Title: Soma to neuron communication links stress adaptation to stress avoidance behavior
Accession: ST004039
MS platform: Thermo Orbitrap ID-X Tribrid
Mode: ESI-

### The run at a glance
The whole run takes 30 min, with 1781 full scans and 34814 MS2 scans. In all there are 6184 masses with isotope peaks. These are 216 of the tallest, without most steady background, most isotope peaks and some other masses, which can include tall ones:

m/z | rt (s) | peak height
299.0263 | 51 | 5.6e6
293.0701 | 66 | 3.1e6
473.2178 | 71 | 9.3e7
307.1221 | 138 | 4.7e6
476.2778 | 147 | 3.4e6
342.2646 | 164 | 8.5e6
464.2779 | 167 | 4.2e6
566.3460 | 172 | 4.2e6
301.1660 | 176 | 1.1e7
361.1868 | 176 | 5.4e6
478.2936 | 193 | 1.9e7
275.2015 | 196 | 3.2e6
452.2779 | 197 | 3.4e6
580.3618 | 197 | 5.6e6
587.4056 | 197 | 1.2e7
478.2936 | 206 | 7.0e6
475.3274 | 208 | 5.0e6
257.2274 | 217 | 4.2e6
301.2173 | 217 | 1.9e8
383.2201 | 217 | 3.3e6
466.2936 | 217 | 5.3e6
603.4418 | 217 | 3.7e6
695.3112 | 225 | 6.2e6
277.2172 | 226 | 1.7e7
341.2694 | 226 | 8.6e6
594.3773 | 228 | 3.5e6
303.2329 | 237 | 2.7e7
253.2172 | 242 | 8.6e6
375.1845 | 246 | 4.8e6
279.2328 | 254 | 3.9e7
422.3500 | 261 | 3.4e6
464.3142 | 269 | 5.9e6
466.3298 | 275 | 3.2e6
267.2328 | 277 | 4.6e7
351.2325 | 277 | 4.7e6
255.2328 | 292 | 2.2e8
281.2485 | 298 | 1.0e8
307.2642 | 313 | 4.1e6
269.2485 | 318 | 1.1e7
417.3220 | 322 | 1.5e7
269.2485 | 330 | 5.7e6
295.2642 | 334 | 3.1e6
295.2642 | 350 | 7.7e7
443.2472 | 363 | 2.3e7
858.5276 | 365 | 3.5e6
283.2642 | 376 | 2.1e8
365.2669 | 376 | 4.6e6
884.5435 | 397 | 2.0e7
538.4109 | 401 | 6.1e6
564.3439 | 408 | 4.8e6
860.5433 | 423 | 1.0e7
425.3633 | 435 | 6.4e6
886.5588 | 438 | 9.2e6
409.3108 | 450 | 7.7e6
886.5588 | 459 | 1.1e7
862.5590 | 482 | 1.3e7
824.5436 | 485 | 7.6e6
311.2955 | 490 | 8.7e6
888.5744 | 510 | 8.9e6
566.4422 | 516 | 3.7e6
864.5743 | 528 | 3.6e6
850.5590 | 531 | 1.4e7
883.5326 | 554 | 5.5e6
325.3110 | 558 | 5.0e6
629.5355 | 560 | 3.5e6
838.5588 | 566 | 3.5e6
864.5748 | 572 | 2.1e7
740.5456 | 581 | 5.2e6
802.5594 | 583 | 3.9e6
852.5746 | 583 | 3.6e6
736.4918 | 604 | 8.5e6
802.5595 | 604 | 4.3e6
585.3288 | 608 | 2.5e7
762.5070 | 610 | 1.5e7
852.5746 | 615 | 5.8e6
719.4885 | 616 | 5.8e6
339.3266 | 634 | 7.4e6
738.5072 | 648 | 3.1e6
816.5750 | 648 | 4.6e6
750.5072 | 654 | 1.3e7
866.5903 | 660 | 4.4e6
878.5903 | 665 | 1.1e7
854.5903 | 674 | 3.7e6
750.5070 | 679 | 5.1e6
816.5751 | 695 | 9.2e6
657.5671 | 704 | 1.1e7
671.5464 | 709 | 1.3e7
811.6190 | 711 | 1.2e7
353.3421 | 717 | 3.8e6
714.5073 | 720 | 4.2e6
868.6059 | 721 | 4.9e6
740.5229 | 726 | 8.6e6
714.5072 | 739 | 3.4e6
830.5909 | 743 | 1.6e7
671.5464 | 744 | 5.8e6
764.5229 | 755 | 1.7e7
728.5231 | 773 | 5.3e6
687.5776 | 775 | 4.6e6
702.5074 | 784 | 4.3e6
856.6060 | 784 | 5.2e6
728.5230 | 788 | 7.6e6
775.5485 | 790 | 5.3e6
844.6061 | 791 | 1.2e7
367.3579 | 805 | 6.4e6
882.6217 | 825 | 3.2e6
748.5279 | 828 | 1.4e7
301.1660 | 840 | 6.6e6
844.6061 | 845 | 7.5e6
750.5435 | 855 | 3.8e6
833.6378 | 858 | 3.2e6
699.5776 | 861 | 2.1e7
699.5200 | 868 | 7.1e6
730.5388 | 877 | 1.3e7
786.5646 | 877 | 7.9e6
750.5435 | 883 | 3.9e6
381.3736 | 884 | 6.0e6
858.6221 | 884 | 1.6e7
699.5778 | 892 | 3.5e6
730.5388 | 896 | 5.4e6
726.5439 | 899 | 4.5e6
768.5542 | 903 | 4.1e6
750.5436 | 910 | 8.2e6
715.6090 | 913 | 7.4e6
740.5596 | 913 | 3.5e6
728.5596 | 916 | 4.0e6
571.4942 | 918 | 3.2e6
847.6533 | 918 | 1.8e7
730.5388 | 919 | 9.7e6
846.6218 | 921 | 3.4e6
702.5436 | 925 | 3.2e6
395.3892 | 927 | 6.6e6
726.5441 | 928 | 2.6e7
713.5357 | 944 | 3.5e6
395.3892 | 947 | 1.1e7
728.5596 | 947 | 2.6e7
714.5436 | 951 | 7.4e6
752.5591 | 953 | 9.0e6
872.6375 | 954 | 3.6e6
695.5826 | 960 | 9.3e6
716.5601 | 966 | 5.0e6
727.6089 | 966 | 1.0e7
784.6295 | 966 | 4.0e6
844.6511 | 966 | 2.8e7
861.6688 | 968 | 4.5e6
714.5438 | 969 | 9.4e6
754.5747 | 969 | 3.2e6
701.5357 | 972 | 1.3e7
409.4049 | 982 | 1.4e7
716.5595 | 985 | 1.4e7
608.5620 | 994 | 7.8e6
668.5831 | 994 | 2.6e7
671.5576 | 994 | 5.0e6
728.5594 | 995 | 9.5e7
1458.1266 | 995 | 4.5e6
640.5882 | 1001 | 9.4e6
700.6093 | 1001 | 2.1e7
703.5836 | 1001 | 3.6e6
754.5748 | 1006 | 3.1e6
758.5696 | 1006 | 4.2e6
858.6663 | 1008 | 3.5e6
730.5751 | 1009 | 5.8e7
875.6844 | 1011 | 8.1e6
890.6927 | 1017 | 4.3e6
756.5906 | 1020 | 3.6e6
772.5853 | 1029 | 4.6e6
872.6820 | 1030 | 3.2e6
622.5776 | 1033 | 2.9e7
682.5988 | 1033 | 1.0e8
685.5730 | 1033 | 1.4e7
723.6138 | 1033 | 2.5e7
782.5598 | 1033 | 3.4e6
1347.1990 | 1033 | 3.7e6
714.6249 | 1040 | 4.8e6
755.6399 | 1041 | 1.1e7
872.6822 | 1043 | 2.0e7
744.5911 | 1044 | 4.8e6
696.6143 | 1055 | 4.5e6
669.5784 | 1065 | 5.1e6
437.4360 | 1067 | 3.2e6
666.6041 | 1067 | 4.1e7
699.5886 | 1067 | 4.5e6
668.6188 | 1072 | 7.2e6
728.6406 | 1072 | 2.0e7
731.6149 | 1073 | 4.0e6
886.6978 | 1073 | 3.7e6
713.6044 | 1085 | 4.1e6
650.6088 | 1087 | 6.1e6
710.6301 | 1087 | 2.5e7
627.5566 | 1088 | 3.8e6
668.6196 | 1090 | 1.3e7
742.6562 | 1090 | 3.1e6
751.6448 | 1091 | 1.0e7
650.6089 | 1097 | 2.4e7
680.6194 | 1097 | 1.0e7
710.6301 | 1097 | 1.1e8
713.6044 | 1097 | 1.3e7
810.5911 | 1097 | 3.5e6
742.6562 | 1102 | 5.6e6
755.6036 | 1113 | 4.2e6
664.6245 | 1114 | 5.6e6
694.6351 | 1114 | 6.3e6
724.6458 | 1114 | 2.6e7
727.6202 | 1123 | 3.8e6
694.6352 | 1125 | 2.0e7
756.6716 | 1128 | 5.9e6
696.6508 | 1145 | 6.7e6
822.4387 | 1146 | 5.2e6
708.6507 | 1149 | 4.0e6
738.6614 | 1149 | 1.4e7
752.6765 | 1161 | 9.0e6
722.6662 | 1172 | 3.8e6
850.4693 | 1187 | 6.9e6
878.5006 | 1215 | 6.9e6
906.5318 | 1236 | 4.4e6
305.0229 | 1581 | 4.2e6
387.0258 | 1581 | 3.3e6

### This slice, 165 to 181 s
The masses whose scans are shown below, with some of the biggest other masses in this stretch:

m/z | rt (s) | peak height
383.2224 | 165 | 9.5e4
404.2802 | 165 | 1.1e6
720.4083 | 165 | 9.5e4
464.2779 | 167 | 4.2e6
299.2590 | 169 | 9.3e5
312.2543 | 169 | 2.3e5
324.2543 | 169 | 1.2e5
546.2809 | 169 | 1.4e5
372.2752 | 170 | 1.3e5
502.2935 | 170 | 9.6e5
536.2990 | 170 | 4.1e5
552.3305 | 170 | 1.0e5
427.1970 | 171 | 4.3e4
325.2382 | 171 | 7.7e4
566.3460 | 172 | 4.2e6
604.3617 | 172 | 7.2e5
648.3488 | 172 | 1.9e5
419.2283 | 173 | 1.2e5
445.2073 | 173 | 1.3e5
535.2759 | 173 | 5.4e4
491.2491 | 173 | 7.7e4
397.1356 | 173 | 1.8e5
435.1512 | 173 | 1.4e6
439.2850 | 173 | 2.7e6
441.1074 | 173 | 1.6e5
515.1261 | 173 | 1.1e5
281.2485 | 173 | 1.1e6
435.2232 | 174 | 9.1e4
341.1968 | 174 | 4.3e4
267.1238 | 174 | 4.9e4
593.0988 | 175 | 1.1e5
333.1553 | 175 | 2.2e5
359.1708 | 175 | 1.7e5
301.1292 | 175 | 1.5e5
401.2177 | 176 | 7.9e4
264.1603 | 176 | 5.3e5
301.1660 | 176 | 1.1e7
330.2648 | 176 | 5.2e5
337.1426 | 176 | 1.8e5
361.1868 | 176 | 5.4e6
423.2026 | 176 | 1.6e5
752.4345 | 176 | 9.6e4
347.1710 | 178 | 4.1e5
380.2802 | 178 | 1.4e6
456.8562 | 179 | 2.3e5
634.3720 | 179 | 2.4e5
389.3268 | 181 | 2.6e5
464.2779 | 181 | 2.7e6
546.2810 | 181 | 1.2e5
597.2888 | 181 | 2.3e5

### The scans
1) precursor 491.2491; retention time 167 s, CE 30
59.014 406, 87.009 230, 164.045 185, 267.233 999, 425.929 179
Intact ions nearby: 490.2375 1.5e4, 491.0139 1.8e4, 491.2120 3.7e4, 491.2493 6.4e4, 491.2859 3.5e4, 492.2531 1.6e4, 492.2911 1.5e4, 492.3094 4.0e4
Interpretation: Ion formula probably C23H39O11-. The spectrum may be mixed.
Peak assignments: 59.014 C2H3O2-; 87.009 C3H3O3-; 267.233 C17H31O2-

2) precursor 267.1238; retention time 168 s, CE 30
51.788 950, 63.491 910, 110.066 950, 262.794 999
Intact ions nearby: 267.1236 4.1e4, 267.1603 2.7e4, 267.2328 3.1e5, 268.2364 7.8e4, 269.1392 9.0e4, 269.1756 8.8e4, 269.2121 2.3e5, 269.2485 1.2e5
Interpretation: Ion formula probably C14H19O5-. This ion alone may not settle the call. The spectrum may be mixed.

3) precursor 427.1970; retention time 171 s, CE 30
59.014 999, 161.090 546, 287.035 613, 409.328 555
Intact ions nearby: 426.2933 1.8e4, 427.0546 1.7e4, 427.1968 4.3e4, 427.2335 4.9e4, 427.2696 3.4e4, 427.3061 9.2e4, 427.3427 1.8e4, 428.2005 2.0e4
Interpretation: Ion formula probably C21H31O9-. This ion alone may not settle the call. The spectrum may be mixed.

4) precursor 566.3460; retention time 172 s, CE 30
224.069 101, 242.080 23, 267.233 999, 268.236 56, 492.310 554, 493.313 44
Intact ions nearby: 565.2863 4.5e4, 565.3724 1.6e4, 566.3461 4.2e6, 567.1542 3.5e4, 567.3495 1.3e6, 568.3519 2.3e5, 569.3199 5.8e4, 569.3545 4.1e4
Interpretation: Composition C27H53NO9P-; not identified further.
Peak assignments: 224.069 C7H15NO5P-; 267.233 C17H31O2-; 492.310 C24H47NO7P- (C3H6O2 lost)

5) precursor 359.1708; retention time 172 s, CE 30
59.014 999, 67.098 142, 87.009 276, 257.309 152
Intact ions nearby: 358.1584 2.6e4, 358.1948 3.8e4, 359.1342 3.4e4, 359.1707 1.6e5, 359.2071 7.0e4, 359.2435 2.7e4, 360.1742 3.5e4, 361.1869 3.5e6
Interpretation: Ion formula probably C17H27O8-.
Peak assignments: 59.014 C2H3O2-; 87.009 C3H3O3-

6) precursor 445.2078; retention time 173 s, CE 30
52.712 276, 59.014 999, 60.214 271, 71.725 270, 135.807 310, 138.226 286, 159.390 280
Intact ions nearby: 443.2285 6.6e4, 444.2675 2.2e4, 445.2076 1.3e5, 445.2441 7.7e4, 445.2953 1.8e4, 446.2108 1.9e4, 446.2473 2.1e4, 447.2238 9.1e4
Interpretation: Ion formula probably C21H33O10-. A better scan would help confirm this. Some main peaks are unassigned, so the spectrum may be mixed.

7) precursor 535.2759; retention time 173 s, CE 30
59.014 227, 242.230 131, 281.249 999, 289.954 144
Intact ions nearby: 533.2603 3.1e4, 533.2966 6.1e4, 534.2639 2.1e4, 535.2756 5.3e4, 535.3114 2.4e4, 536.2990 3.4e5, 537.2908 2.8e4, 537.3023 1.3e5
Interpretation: Ion formula probably C25H43O12-. This ion alone may not settle the call.
Peak assignments: 59.014 C2H3O2-; 281.249 C18H33O2-

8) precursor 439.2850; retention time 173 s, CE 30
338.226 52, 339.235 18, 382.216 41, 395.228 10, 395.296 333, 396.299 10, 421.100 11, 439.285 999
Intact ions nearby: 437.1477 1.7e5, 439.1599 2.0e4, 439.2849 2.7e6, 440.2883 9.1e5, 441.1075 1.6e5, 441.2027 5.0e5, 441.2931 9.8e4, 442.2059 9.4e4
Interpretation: Ion C28H39O4-, likely [M-H]- of C28H40O4; structure open.
Peak assignments: 338.226 C23H30O2-•; 395.296 C27H39O2- (CO2 lost); 439.285 precursor

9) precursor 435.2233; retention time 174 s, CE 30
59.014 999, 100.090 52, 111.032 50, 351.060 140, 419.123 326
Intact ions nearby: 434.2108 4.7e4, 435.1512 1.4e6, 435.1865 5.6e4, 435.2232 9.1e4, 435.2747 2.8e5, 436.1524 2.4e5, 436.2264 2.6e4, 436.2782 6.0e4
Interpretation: Ion formula probably C20H35O10-. A better scan would help confirm this. The spectrum may be mixed.
Peak assignments: 59.014 C2H3O2-

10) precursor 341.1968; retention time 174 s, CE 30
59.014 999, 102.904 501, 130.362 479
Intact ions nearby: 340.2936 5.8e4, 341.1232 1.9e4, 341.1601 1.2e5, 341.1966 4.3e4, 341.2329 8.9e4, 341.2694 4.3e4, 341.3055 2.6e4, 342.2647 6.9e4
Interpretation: Ion formula probably C18H29O6-. A better scan would help confirm this. The spectrum may be mixed.
Peak assignments: 59.014 C2H3O2-

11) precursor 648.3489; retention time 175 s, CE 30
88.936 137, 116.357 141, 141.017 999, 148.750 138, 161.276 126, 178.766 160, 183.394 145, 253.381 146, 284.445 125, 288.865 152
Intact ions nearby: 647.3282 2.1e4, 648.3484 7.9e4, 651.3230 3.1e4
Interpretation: Ion formula probably C29H56NNaO11P-. This ion alone may not settle the call. Some main peaks are unassigned, so the spectrum may be mixed.

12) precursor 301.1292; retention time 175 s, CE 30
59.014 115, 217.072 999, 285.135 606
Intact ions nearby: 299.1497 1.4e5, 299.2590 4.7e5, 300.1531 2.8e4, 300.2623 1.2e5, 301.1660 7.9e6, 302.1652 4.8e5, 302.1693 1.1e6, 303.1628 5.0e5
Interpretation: Ion formula probably C14H21O7-. A better scan would help confirm this. The spectrum may be mixed.
Peak assignments: 59.014 C2H3O2-; 217.072 C9H13O6- (C5H8O lost)

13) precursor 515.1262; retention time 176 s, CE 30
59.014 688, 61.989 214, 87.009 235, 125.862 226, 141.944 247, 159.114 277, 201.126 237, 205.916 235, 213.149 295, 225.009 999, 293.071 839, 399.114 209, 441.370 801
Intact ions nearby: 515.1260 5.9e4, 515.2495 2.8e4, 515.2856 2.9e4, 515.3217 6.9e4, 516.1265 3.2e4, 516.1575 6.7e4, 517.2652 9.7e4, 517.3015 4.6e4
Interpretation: Unknown. The spectrum may be mixed.

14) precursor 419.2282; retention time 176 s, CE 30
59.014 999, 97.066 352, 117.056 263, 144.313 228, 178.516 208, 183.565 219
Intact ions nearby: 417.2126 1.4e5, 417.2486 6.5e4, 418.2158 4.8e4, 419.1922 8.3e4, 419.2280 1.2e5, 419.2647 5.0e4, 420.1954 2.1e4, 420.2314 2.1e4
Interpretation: Composition C20H35O9-; not identified further. The spectrum may be mixed.
Peak assignments: 59.014 C2H3O2-; 97.066 C6H9O-; 117.056 C5H9O3-

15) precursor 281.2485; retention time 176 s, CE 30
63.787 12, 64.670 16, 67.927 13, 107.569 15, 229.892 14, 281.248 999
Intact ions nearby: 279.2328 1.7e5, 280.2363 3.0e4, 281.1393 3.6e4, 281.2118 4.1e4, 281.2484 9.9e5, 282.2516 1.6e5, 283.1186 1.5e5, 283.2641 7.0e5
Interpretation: Composition C18H33O2-; not identified further. A better scan would help confirm this.

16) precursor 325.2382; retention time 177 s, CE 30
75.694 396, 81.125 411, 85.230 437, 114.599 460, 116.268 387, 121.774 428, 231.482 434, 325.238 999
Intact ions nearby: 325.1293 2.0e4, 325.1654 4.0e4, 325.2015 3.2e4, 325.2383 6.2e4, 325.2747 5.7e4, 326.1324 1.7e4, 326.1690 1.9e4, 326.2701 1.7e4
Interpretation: Ion formula probably C19H33O4-. A better scan would help confirm this. Some main peaks are unassigned, so the spectrum may be mixed. The spectrum may be mixed.

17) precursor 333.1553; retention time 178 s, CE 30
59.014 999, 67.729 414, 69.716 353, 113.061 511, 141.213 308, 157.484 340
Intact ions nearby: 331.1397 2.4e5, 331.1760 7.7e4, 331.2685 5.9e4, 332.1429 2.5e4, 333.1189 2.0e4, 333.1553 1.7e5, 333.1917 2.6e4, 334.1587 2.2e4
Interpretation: Ion formula probably C15H25O8-.
Peak assignments: 59.014 C2H3O2-; 113.061 C6H9O2-

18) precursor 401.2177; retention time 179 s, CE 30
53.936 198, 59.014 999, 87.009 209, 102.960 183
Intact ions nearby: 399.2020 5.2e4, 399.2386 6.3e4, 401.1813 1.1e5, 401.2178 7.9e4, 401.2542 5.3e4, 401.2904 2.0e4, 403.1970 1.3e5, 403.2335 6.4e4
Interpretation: Composition C20H33O8-; not identified further.
Peak assignments: 59.014 C2H3O2-; 87.009 C3H3O3-

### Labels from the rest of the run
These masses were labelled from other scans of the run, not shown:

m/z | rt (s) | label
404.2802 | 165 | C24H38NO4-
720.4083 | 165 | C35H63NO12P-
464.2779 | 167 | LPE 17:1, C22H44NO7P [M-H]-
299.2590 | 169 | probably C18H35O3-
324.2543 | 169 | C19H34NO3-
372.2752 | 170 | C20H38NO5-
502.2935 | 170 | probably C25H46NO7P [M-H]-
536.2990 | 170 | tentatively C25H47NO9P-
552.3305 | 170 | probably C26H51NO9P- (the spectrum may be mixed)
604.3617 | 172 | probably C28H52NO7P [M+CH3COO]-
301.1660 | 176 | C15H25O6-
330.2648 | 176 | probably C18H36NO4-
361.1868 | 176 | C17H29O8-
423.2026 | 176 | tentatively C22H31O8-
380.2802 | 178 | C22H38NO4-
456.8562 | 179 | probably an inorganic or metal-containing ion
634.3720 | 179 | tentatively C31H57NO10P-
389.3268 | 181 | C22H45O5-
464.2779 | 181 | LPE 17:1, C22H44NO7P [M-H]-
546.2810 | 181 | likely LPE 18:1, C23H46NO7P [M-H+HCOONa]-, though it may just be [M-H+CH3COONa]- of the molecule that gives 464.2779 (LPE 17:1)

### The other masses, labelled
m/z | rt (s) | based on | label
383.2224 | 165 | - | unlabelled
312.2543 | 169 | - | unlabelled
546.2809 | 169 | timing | probably [M-H+CH3COONa]- of the molecule that gives 464.2779 (LPE 17:1)
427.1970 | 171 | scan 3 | tentatively C21H31O9- (the spectrum may be mixed)
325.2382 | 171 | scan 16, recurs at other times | tentatively C19H33O4- (the spectrum may be mixed) (perhaps background, or a peak's tail)
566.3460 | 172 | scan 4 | C27H53NO9P-
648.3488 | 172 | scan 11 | tentatively C29H56NNaO11P- (the spectrum may be mixed)
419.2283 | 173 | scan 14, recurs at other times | C20H35O9- (the spectrum may be mixed) (perhaps background, or a peak's tail)
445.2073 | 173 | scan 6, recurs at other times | tentatively C21H33O10- (the spectrum may be mixed) (perhaps background, or a peak's tail)
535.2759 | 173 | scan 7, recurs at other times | tentatively C25H43O12- (perhaps background, or a peak's tail)
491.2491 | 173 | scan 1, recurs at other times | tentatively C23H39O11- (the spectrum may be mixed) (perhaps background, or a peak's tail)
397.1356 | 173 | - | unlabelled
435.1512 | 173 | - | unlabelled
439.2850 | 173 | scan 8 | probably C28H40O4 [M-H]-
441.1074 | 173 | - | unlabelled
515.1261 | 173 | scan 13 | unlabelled
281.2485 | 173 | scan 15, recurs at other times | probably C18H33O2- (perhaps background, or a peak's tail)
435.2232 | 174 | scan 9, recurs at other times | tentatively C20H35O10- (the spectrum may be mixed) (perhaps background, or a peak's tail)
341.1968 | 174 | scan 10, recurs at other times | tentatively C18H29O6- (the spectrum may be mixed) (perhaps background, or a peak's tail)
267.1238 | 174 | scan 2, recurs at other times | tentatively C14H19O5- (the spectrum may be mixed) (perhaps background, or a peak's tail)
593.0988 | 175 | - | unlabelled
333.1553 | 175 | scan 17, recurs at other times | tentatively C15H25O8- (perhaps background, or a peak's tail)
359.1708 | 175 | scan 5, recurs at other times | tentatively C17H27O8- (perhaps background, or a peak's tail)
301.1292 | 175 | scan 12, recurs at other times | tentatively C14H21O7- (the spectrum may be mixed) (perhaps background, or a peak's tail)
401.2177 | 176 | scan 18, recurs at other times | C20H33O8- (perhaps background, or a peak's tail)
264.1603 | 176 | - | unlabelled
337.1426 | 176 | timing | probably [M+Cl]- of the molecule that gives 301.1660 (C15H26O6)
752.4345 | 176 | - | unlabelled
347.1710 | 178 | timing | probably [M+HCOO]- of the molecule that gives 301.1660 (C15H26O6)
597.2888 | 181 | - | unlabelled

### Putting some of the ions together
- At 167 s, 2 masses probably come from one molecule, LPE 17:1 (C22H44NO7P): 464.2779 [M-H]- and 546.2809 [M-H+CH3COONa]-.
- At 176 s, 3 masses probably come from one molecule, C15H26O6: 301.1660 [M-H]-, 347.1710 [M+HCOO]- and 337.1426 [M+Cl]-.